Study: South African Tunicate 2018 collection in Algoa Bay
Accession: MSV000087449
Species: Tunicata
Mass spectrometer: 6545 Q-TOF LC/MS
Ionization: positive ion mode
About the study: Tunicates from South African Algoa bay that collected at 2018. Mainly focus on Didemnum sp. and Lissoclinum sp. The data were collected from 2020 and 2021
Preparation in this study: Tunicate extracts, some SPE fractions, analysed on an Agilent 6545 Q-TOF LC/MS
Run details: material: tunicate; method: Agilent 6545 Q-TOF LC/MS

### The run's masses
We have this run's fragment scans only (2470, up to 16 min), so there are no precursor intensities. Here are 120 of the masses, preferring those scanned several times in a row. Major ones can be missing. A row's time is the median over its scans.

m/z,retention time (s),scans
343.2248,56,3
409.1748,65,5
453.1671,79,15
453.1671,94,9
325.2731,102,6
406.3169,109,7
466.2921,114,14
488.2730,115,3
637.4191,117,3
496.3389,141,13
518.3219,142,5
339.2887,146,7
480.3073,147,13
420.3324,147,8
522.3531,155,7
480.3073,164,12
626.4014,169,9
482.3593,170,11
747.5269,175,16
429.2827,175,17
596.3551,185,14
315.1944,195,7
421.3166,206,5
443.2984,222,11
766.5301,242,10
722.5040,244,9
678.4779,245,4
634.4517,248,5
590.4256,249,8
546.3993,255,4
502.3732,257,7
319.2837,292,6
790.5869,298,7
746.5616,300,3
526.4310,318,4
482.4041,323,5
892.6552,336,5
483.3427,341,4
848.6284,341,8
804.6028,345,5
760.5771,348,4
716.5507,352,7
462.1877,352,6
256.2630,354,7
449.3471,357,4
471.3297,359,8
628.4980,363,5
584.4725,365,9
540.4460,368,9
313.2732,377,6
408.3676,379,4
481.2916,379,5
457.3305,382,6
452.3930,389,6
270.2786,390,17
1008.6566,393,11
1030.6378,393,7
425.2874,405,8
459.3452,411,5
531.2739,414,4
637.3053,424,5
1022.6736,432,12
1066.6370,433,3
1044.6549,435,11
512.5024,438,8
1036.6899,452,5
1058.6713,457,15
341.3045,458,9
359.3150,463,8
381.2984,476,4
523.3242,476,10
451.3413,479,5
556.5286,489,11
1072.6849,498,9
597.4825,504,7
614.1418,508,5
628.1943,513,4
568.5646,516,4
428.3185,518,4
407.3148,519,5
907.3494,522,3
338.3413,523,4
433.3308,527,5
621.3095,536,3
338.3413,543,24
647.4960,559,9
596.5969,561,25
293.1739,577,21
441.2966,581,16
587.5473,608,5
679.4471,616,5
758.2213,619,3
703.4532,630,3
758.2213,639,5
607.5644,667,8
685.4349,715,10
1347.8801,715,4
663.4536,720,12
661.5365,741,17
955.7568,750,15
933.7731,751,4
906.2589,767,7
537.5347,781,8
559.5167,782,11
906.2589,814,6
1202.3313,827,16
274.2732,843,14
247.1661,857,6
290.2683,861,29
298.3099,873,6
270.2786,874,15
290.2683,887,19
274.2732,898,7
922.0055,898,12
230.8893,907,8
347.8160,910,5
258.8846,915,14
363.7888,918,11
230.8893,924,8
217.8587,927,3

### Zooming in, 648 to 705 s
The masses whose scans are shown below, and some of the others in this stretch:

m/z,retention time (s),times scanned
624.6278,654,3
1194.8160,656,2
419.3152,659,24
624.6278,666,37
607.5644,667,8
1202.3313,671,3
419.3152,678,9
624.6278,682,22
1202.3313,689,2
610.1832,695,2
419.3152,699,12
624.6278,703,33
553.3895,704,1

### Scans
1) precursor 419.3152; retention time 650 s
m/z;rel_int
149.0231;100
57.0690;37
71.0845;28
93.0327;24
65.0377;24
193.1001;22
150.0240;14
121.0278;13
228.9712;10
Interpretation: Level 2: Diisononyl phthalate | C26H42O4 | [M+H]+ | CC(C)CCCCCCOC(=O)c1ccccc1C(=O)OCCCCCCC(C)C Regioisomers cannot be ruled out by MS2.
Annotated peaks: 149.0231 = C8H5O3+ | 121.0278 = C7H5O2+ | 93.0327 = C6H5O+ | 65.0377 = C5H5+ | 57.0690 = C4H9+

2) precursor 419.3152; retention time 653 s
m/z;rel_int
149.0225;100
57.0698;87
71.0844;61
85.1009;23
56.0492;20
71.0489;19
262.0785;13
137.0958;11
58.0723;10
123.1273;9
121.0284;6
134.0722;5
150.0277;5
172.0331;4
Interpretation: [M+H]+, C26H42O4, CC(C)CCCCCCOC(=O)c1ccccc1C(=O)OCCCCCCC(C)C, Diisononyl phthalate [level 2] Stereochemistry is not determined.
Annotated peaks: 149.0225 = C8H5O3+ | 121.0284 = C7H5O2+ | 85.1009 = C6H13+ | 57.0698 = C4H9+

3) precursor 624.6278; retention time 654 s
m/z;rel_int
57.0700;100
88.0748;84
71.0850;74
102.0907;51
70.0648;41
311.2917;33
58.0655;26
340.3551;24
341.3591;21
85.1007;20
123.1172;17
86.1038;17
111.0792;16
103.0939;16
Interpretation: Composition C40H82NO3+; not identified further. Confidence 0.99. Class: Fatty Acyls.
Annotated peaks: 123.1172 = C9H15+ | 102.0907 = C5H12NO+ | 88.0748 = C4H10NO+ | 85.1007 = C6H13+ | 71.0850 = C5H11+ | 70.0648 = C4H8N+ | 58.0655 = C3H8N+ | 57.0700 = C4H9+
Structure candidates for C40H81NO3 [M+H]+, most likely first: 2-[2-hydroxyethyl(octadecyl)amino]ethyl octadecanoate, CCCCCCCCCCCCCCCCCCN(CCO)CCOC(=O)CCCCCCCCCCCCCCCCC (0.48) | other (0.52)

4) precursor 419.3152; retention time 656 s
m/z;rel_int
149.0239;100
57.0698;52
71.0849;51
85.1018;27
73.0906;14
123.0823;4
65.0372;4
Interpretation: Putatively Diisononyl phthalate (C26H42O4, [M+H]+): CC(C)CCCCCCOC(=O)c1ccccc1C(=O)OCCCCCCC(C)C Regioisomers cannot be ruled out by MS2.
Annotated peaks: 149.0239 = C8H5O3+ | 85.1018 = C6H13+ | 71.0849 = C5H11+ | 57.0698 = C4H9+

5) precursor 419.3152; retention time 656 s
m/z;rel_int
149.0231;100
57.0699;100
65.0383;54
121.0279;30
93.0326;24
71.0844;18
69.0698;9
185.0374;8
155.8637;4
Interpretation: [M+H]+, C26H42O4, CC(C)CCCCCCOC(=O)c1ccccc1C(=O)OCCCCCCC(C)C, Diisononyl phthalate [level 2] Isomers are not excluded.
Annotated peaks: 149.0231 = C8H5O3+ | 121.0279 = C7H5O2+ | 93.0326 = C6H5O+ | 65.0383 = C5H5+ | 57.0699 = C4H9+

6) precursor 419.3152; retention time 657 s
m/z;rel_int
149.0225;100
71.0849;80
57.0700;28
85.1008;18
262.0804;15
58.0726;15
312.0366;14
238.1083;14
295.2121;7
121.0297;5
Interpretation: Diisononyl phthalate, C26H42O4, [M+H]+, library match (level 2). SMILES C(CCCCC(C)C)COC(=O)c1ccccc1C(=O)OCCCCCCC(C)C Could also be Maxacalcitol (C=C1C(=CC=C2CCCC3(C)C2CCC3C(C)OCCC(C)(C)O)CC(O)CC1O).
Annotated peaks: 149.0225 = C8H5O3+ | 85.1008 = C6H13+ | 71.0849 = C5H11+ | 57.0700 = C4H9+

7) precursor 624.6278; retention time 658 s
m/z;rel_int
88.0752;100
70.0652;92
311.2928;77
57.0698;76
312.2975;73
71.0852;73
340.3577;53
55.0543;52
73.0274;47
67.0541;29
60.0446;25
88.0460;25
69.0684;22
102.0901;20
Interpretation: Composition C40H82NO3+; not identified further. Confidence 0.99.
Annotated peaks: 340.3577 = C22H46NO+ | 311.2928 = C20H39O2+ | 88.0752 = C4H10NO+ | 73.0274 = C3H5O2+ | 71.0852 = C5H11+ | 70.0652 = C4H8N+ | 67.0541 = C5H7+ | 60.0446 = C2H6NO+ | 57.0698 = C4H9+ | 55.0543 = C4H7+
Structure candidates for C40H81NO3 [M+H]+, most likely first: 2-[2-hydroxyethyl(octadecyl)amino]ethyl octadecanoate, CCCCCCCCCCCCCCCCCCN(CCO)CCOC(=O)CCCCCCCCCCCCCCCCC (0.48) | other (0.52)

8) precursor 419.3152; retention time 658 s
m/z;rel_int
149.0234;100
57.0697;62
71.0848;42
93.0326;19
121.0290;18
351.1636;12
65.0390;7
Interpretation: Diisononyl phthalate, C26H42O4, [M+H]+, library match (level 2). SMILES CC(C)CCCCCCOC(=O)c1ccccc1C(=O)OCCCCCCC(C)C Stereochemistry is not determined.
Annotated peaks: 149.0234 = C8H5O3+ | 121.0290 = C7H5O2+ | 93.0326 = C6H5O+ | 71.0848 = C5H11+ | 65.0390 = C5H5+ | 57.0697 = C4H9+

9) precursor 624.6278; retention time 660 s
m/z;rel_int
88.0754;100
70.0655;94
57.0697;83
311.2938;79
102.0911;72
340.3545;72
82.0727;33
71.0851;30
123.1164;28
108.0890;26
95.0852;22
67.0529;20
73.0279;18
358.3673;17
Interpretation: Composition C40H82NO3+; not identified further. Confidence 0.99. Class: Fatty Acyls.
Annotated peaks: 358.3673 = C22H48NO2+ | 311.2938 = C20H39O2+ | 123.1164 = C9H15+ | 102.0911 = C5H12NO+ | 95.0852 = C7H11+ | 88.0754 = C4H10NO+ | 73.0279 = C3H5O2+ | 71.0851 = C5H11+ | 70.0655 = C4H8N+ | 57.0697 = C4H9+
Structure candidates for C40H81NO3 [M+H]+, most likely first: 2-[2-hydroxyethyl(octadecyl)amino]ethyl octadecanoate, CCCCCCCCCCCCCCCCCCN(CCO)CCOC(=O)CCCCCCCCCCCCCCCCC (0.48) | other (0.52)

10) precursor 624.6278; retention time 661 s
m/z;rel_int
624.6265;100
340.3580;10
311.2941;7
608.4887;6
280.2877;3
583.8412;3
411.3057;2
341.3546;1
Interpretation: Composition C40H82NO3+; not identified further. Confidence 0.92.
Annotated peaks: 624.6265 = C40H82NO3+ precursor | 340.3580 = C22H46NO+ | 311.2941 = C20H39O2+

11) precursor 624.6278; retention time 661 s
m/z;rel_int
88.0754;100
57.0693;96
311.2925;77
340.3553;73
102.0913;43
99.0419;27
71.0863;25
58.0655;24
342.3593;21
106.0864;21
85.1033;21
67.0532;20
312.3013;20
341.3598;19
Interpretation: Composition C40H82NO3+; not identified further. Confidence 0.99.
Annotated peaks: 340.3553 = C22H46NO+ | 311.2925 = C20H39O2+ | 106.0864 = C4H12NO2+ | 102.0913 = C5H12NO+ | 88.0754 = C4H10NO+ | 71.0863 = C5H11+ | 67.0532 = C5H7+ | 58.0655 = C3H8N+ | 57.0693 = C4H9+
Structure candidates for C40H81NO3 [M+H]+, most likely first: 2-[2-hydroxyethyl(octadecyl)amino]ethyl octadecanoate, CCCCCCCCCCCCCCCCCCN(CCO)CCOC(=O)CCCCCCCCCCCCCCCCC (0.48) | other (0.52)

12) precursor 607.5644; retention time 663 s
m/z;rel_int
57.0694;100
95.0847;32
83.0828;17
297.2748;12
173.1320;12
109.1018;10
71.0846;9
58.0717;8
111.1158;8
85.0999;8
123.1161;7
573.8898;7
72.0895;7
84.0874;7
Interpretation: Composition C39H75O4+; not identified further. Confidence 1.00. Class: Glycerolipids.
Annotated peaks: 173.1320 = C13H17+ | 123.1161 = C9H15+ | 109.1018 = C8H13+ | 95.0847 = C7H11+ | 71.0846 = C5H11+ | 57.0694 = C4H9+

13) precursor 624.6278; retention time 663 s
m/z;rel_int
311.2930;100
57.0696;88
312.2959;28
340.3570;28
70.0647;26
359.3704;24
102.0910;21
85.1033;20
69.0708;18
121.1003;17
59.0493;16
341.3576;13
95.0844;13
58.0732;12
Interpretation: Composition C40H82NO3+; not identified further. Confidence 0.99. Class: Fatty Acyls.
Annotated peaks: 340.3570 = C22H46NO+ | 311.2930 = C20H39O2+ | 121.1003 = C9H13+ | 102.0910 = C5H12NO+ | 70.0647 = C4H8N+ | 69.0708 = C5H9+ | 59.0493 = C3H7O+ | 57.0696 = C4H9+
Structure candidates for C40H81NO3 [M+H]+, most likely first: 2-[2-hydroxyethyl(octadecyl)amino]ethyl octadecanoate, CCCCCCCCCCCCCCCCCCN(CCO)CCOC(=O)CCCCCCCCCCCCCCCCC (0.48) | other (0.52)

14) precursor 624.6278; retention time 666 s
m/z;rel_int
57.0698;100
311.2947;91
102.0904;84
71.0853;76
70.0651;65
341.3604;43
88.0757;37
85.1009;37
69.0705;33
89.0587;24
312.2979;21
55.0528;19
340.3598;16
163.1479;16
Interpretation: Composition C40H82NO3+; not identified further. Confidence 0.99.
Annotated peaks: 311.2947 = C20H39O2+ | 163.1479 = C12H19+ | 102.0904 = C5H12NO+ | 88.0757 = C4H10NO+ | 85.1009 = C6H13+ | 71.0853 = C5H11+ | 70.0651 = C4H8N+ | 69.0705 = C5H9+ | 57.0698 = C4H9+
Structure candidates for C40H81NO3 [M+H]+, most likely first: 2-[2-hydroxyethyl(octadecyl)amino]ethyl octadecanoate, CCCCCCCCCCCCCCCCCCN(CCO)CCOC(=O)CCCCCCCCCCCCCCCCC (0.48) | other (0.52)

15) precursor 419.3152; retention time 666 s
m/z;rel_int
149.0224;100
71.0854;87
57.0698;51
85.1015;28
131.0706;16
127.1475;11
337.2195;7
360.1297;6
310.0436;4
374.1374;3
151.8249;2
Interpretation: The ion is best explained as C26H43O4+.
Annotated peaks: 149.0224 = C8H5O3+ | 131.0706 = C6H11O3+ | 127.1475 = C9H19+ | 85.1015 = C6H13+ | 71.0854 = C5H11+ | 57.0698 = C4H9+

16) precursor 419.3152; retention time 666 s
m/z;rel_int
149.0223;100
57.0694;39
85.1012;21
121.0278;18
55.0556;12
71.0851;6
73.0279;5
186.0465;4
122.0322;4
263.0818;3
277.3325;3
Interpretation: Formula C26H42O4, ion [M+H]+. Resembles Diisononyl phthalate (CC(C)CCCCCCOC(=O)c1ccccc1C(=O)OCCCCCCC(C)C) but not peak for peak; possibly an isomer.
Annotated peaks: 149.0223 = C8H5O3+ | 121.0278 = C7H5O2+ | 85.1012 = C6H13+ | 71.0851 = C5H11+ | 57.0694 = C4H9+

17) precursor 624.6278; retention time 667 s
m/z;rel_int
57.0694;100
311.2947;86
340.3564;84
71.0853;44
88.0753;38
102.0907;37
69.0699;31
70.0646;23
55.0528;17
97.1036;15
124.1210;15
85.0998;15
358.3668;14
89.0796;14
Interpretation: Composition C40H82NO3+; not identified further. Confidence 0.99.
Annotated peaks: 358.3668 = C22H48NO2+ | 340.3564 = C22H46NO+ | 311.2947 = C20H39O2+ | 102.0907 = C5H12NO+ | 88.0753 = C4H10NO+ | 71.0853 = C5H11+ | 70.0646 = C4H8N+ | 69.0699 = C5H9+ | 57.0694 = C4H9+
Structure candidates for C40H81NO3 [M+H]+, most likely first: 2-[2-hydroxyethyl(octadecyl)amino]ethyl octadecanoate, CCCCCCCCCCCCCCCCCCN(CCO)CCOC(=O)CCCCCCCCCCCCCCCCC (0.48) | other (0.52)

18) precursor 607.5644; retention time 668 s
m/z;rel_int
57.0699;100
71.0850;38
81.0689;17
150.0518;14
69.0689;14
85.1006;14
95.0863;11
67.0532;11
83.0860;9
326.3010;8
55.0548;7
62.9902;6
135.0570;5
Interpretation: Composition C39H75O4+; not identified further. Confidence 0.96.
Annotated peaks: 95.0863 = C7H11+ | 85.1006 = C6H13+ | 83.0860 = C6H11+ | 81.0689 = C6H9+ | 71.0850 = C5H11+ | 69.0689 = C5H9+ | 57.0699 = C4H9+ | 55.0548 = C4H7+

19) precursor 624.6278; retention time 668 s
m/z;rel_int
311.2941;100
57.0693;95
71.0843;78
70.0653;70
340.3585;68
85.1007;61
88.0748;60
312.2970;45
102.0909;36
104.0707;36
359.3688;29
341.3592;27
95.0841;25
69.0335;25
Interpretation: Composition C40H82NO3+; not identified further. Confidence 0.99.
Annotated peaks: 340.3585 = C22H46NO+ | 311.2941 = C20H39O2+ | 104.0707 = C4H10NO2+ | 102.0909 = C5H12NO+ | 88.0748 = C4H10NO+ | 85.1007 = C6H13+ | 70.0653 = C4H8N+ | 69.0335 = C4H5O+ | 57.0693 = C4H9+
Structure candidates for C40H81NO3 [M+H]+, most likely first: 2-[2-hydroxyethyl(octadecyl)amino]ethyl octadecanoate, CCCCCCCCCCCCCCCCCCN(CCO)CCOC(=O)CCCCCCCCCCCCCCCCC (0.48) | other (0.52)

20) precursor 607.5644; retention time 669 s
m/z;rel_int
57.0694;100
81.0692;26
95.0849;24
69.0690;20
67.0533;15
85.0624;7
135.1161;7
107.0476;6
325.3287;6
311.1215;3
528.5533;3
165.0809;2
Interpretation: Best ion formula, uncertain: C39H75O4+.
Annotated peaks: 135.1161 = C10H15+ | 95.0849 = C7H11+ | 81.0692 = C6H9+ | 69.0690 = C5H9+ | 67.0533 = C5H7+ | 57.0694 = C4H9+

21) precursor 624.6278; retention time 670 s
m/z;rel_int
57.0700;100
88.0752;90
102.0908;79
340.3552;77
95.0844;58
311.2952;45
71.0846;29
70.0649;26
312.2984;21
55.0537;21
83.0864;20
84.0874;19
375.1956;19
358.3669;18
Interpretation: Composition C40H82NO3+; not identified further. Confidence 0.99.
Annotated peaks: 358.3669 = C22H48NO2+ | 340.3552 = C22H46NO+ | 311.2952 = C20H39O2+ | 102.0908 = C5H12NO+ | 88.0752 = C4H10NO+ | 83.0864 = C6H11+ | 71.0846 = C5H11+ | 70.0649 = C4H8N+ | 57.0700 = C4H9+ | 55.0537 = C4H7+
Structure candidates for C40H81NO3 [M+H]+, most likely first: 2-[2-hydroxyethyl(octadecyl)amino]ethyl octadecanoate, CCCCCCCCCCCCCCCCCCN(CCO)CCOC(=O)CCCCCCCCCCCCCCCCC (0.48) | other (0.52)

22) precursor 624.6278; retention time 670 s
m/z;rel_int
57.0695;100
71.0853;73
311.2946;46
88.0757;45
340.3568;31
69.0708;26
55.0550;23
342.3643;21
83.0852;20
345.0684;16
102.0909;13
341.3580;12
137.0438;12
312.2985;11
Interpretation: Composition C40H82NO3+; not identified further. Confidence 0.99.
Annotated peaks: 340.3568 = C22H46NO+ | 311.2946 = C20H39O2+ | 102.0909 = C5H12NO+ | 88.0757 = C4H10NO+ | 83.0852 = C6H11+ | 71.0853 = C5H11+ | 57.0695 = C4H9+ | 55.0550 = C4H7+
Structure candidates for C40H81NO3 [M+H]+, most likely first: 2-[2-hydroxyethyl(octadecyl)amino]ethyl octadecanoate, CCCCCCCCCCCCCCCCCCN(CCO)CCOC(=O)CCCCCCCCCCCCCCCCC (0.48) | other (0.52)

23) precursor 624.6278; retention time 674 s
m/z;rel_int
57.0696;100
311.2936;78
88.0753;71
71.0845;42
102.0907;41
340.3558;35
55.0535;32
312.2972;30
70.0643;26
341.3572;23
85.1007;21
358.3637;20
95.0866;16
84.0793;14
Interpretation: Composition C40H82NO3+; not identified further. Confidence 0.99. Class: Fatty Acyls.
Annotated peaks: 340.3558 = C22H46NO+ | 311.2936 = C20H39O2+ | 102.0907 = C5H12NO+ | 88.0753 = C4H10NO+ | 85.1007 = C6H13+ | 71.0845 = C5H11+ | 70.0643 = C4H8N+ | 57.0696 = C4H9+ | 55.0535 = C4H7+
Structure candidates for C40H81NO3 [M+H]+, most likely first: 2-[2-hydroxyethyl(octadecyl)amino]ethyl octadecanoate, CCCCCCCCCCCCCCCCCCN(CCO)CCOC(=O)CCCCCCCCCCCCCCCCC (0.48) | other (0.52)

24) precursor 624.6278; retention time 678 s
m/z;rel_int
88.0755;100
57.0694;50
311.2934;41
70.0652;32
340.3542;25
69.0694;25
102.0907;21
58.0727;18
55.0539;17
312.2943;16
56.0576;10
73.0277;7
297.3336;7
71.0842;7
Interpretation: Composition C40H82NO3+; not identified further. Confidence 0.99. Class: Fatty Acyls.
Annotated peaks: 311.2934 = C20H39O2+ | 102.0907 = C5H12NO+ | 88.0755 = C4H10NO+ | 73.0277 = C3H5O2+ | 70.0652 = C4H8N+ | 69.0694 = C5H9+ | 57.0694 = C4H9+ | 55.0539 = C4H7+
Structure candidates for C40H81NO3 [M+H]+, most likely first: 2-[2-hydroxyethyl(octadecyl)amino]ethyl octadecanoate, CCCCCCCCCCCCCCCCCCN(CCO)CCOC(=O)CCCCCCCCCCCCCCCCC (0.48) | other (0.52)

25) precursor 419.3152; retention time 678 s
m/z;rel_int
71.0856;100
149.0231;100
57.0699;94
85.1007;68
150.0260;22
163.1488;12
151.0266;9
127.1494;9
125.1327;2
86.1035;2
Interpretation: Ion C26H43O4+; neutral C26H42O4, RDBE 6; structure open.
Annotated peaks: 163.1488 = C12H19+ | 149.0231 = C8H5O3+ | 85.1007 = C6H13+ | 71.0856 = C5H11+ | 57.0699 = C4H9+

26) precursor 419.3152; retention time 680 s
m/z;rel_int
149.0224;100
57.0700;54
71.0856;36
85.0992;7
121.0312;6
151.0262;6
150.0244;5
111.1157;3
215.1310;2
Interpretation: Putatively Diisononyl phthalate (C26H42O4, [M+H]+): C(=O)(OCCCCCCC(C)C)c1ccccc1C(=O)OCCCCCCC(C)C A positional isomer or stereoisomer could give the same spectrum.
Annotated peaks: 149.0224 = C8H5O3+ | 71.0856 = C5H11+ | 57.0700 = C4H9+

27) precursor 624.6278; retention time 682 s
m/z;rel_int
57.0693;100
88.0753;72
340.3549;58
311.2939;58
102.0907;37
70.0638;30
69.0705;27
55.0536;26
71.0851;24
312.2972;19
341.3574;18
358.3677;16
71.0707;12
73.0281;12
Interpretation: Composition C40H82NO3+; not identified further. Confidence 0.99.
Annotated peaks: 358.3677 = C22H48NO2+ | 311.2939 = C20H39O2+ | 102.0907 = C5H12NO+ | 88.0753 = C4H10NO+ | 73.0281 = C3H5O2+ | 71.0851 = C5H11+ | 69.0705 = C5H9+ | 57.0693 = C4H9+ | 55.0536 = C4H7+
Structure candidates for C40H81NO3 [M+H]+, most likely first: 2-[2-hydroxyethyl(octadecyl)amino]ethyl octadecanoate, CCCCCCCCCCCCCCCCCCN(CCO)CCOC(=O)CCCCCCCCCCCCCCCCC (0.48) | other (0.52)

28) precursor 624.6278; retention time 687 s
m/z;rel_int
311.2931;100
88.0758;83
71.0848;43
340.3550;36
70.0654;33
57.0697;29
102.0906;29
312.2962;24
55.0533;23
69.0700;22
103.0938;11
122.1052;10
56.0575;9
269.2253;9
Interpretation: Composition C40H82NO3+; not identified further. Confidence 0.99.
Annotated peaks: 311.2931 = C20H39O2+ | 102.0906 = C5H12NO+ | 88.0758 = C4H10NO+ | 71.0848 = C5H11+ | 70.0654 = C4H8N+ | 69.0700 = C5H9+ | 57.0697 = C4H9+ | 55.0533 = C4H7+
Structure candidates for C40H81NO3 [M+H]+, most likely first: 2-[2-hydroxyethyl(octadecyl)amino]ethyl octadecanoate, CCCCCCCCCCCCCCCCCCN(CCO)CCOC(=O)CCCCCCCCCCCCCCCCC (0.48) | other (0.52)

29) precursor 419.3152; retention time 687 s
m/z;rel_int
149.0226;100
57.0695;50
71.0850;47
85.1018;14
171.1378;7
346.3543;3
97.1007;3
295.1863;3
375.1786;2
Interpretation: Formula C26H42O4 ([M+H]+), rings plus double bonds: 6. No structure assigned.
Annotated peaks: 171.1378 = C10H19O2+ | 149.0226 = C8H5O3+ | 85.1018 = C6H13+ | 71.0850 = C5H11+ | 57.0695 = C4H9+

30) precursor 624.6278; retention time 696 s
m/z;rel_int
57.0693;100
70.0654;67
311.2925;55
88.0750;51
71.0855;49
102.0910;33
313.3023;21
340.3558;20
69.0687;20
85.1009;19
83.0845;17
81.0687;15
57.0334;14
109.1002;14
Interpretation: Composition C40H82NO3+; not identified further. Confidence 0.99. Class: Fatty Acyls.
Annotated peaks: 340.3558 = C22H46NO+ | 311.2925 = C20H39O2+ | 109.1002 = C8H13+ | 102.0910 = C5H12NO+ | 88.0750 = C4H10NO+ | 85.1009 = C6H13+ | 71.0855 = C5H11+ | 70.0654 = C4H8N+ | 57.0693 = C4H9+ | 57.0334 = C3H5O+
Structure candidates for C40H81NO3 [M+H]+, most likely first: 2-[2-hydroxyethyl(octadecyl)amino]ethyl octadecanoate, CCCCCCCCCCCCCCCCCCN(CCO)CCOC(=O)CCCCCCCCCCCCCCCCC (0.48) | other (0.52)

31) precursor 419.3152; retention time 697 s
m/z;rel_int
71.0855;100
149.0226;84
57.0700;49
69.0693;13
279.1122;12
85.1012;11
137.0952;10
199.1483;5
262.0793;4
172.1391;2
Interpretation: Formula C26H42O4 ([M+H]+), rings plus double bonds: 6. No structure assigned.
Annotated peaks: 199.1483 = C15H19+ | 149.0226 = C8H5O3+ | 137.0952 = C9H13O+ | 85.1012 = C6H13+ | 71.0855 = C5H11+ | 69.0693 = C5H9+ | 57.0700 = C4H9+

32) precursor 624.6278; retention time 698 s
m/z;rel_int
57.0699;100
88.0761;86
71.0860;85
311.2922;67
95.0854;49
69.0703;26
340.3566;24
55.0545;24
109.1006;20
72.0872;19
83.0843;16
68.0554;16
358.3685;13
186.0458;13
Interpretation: Composition C40H82NO3+; not identified further. Confidence 0.99.
Annotated peaks: 358.3685 = C22H48NO2+ | 340.3566 = C22H46NO+ | 109.1006 = C8H13+ | 95.0854 = C7H11+ | 88.0761 = C4H10NO+ | 71.0860 = C5H11+ | 69.0703 = C5H9+ | 57.0699 = C4H9+ | 55.0545 = C4H7+
Structure candidates for C40H81NO3 [M+H]+, most likely first: 2-[2-hydroxyethyl(octadecyl)amino]ethyl octadecanoate, CCCCCCCCCCCCCCCCCCN(CCO)CCOC(=O)CCCCCCCCCCCCCCCCC (0.48) | other (0.52)

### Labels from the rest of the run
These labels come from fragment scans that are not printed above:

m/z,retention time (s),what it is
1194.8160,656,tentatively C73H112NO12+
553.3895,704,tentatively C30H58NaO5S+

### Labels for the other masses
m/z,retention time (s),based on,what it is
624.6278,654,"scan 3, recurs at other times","C40H82NO3+ (perhaps background, or a peak's tail)"
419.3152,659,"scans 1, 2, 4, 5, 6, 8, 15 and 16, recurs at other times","putatively Diisononyl phthalate or an isomer, C26H42O4 [M+H]+, usually a lab contaminant (perhaps background, or a peak's tail)"
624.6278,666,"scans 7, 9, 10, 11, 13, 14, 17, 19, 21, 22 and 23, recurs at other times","C40H82NO3+ (perhaps background, or a peak's tail)"
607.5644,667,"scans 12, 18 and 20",C39H75O4+
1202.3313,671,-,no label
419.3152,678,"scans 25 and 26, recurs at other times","putatively Diisononyl phthalate or an isomer, C26H42O4 [M+H]+, usually a lab contaminant (perhaps background, or a peak's tail)"
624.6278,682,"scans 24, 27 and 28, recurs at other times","C40H82NO3+ (perhaps background, or a peak's tail)"
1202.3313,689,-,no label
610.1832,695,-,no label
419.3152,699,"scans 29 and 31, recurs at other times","probably C26H42O4 [M+H]+ (perhaps background, or a peak's tail)"
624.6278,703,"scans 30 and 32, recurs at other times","C40H82NO3+ (perhaps background, or a peak's tail)"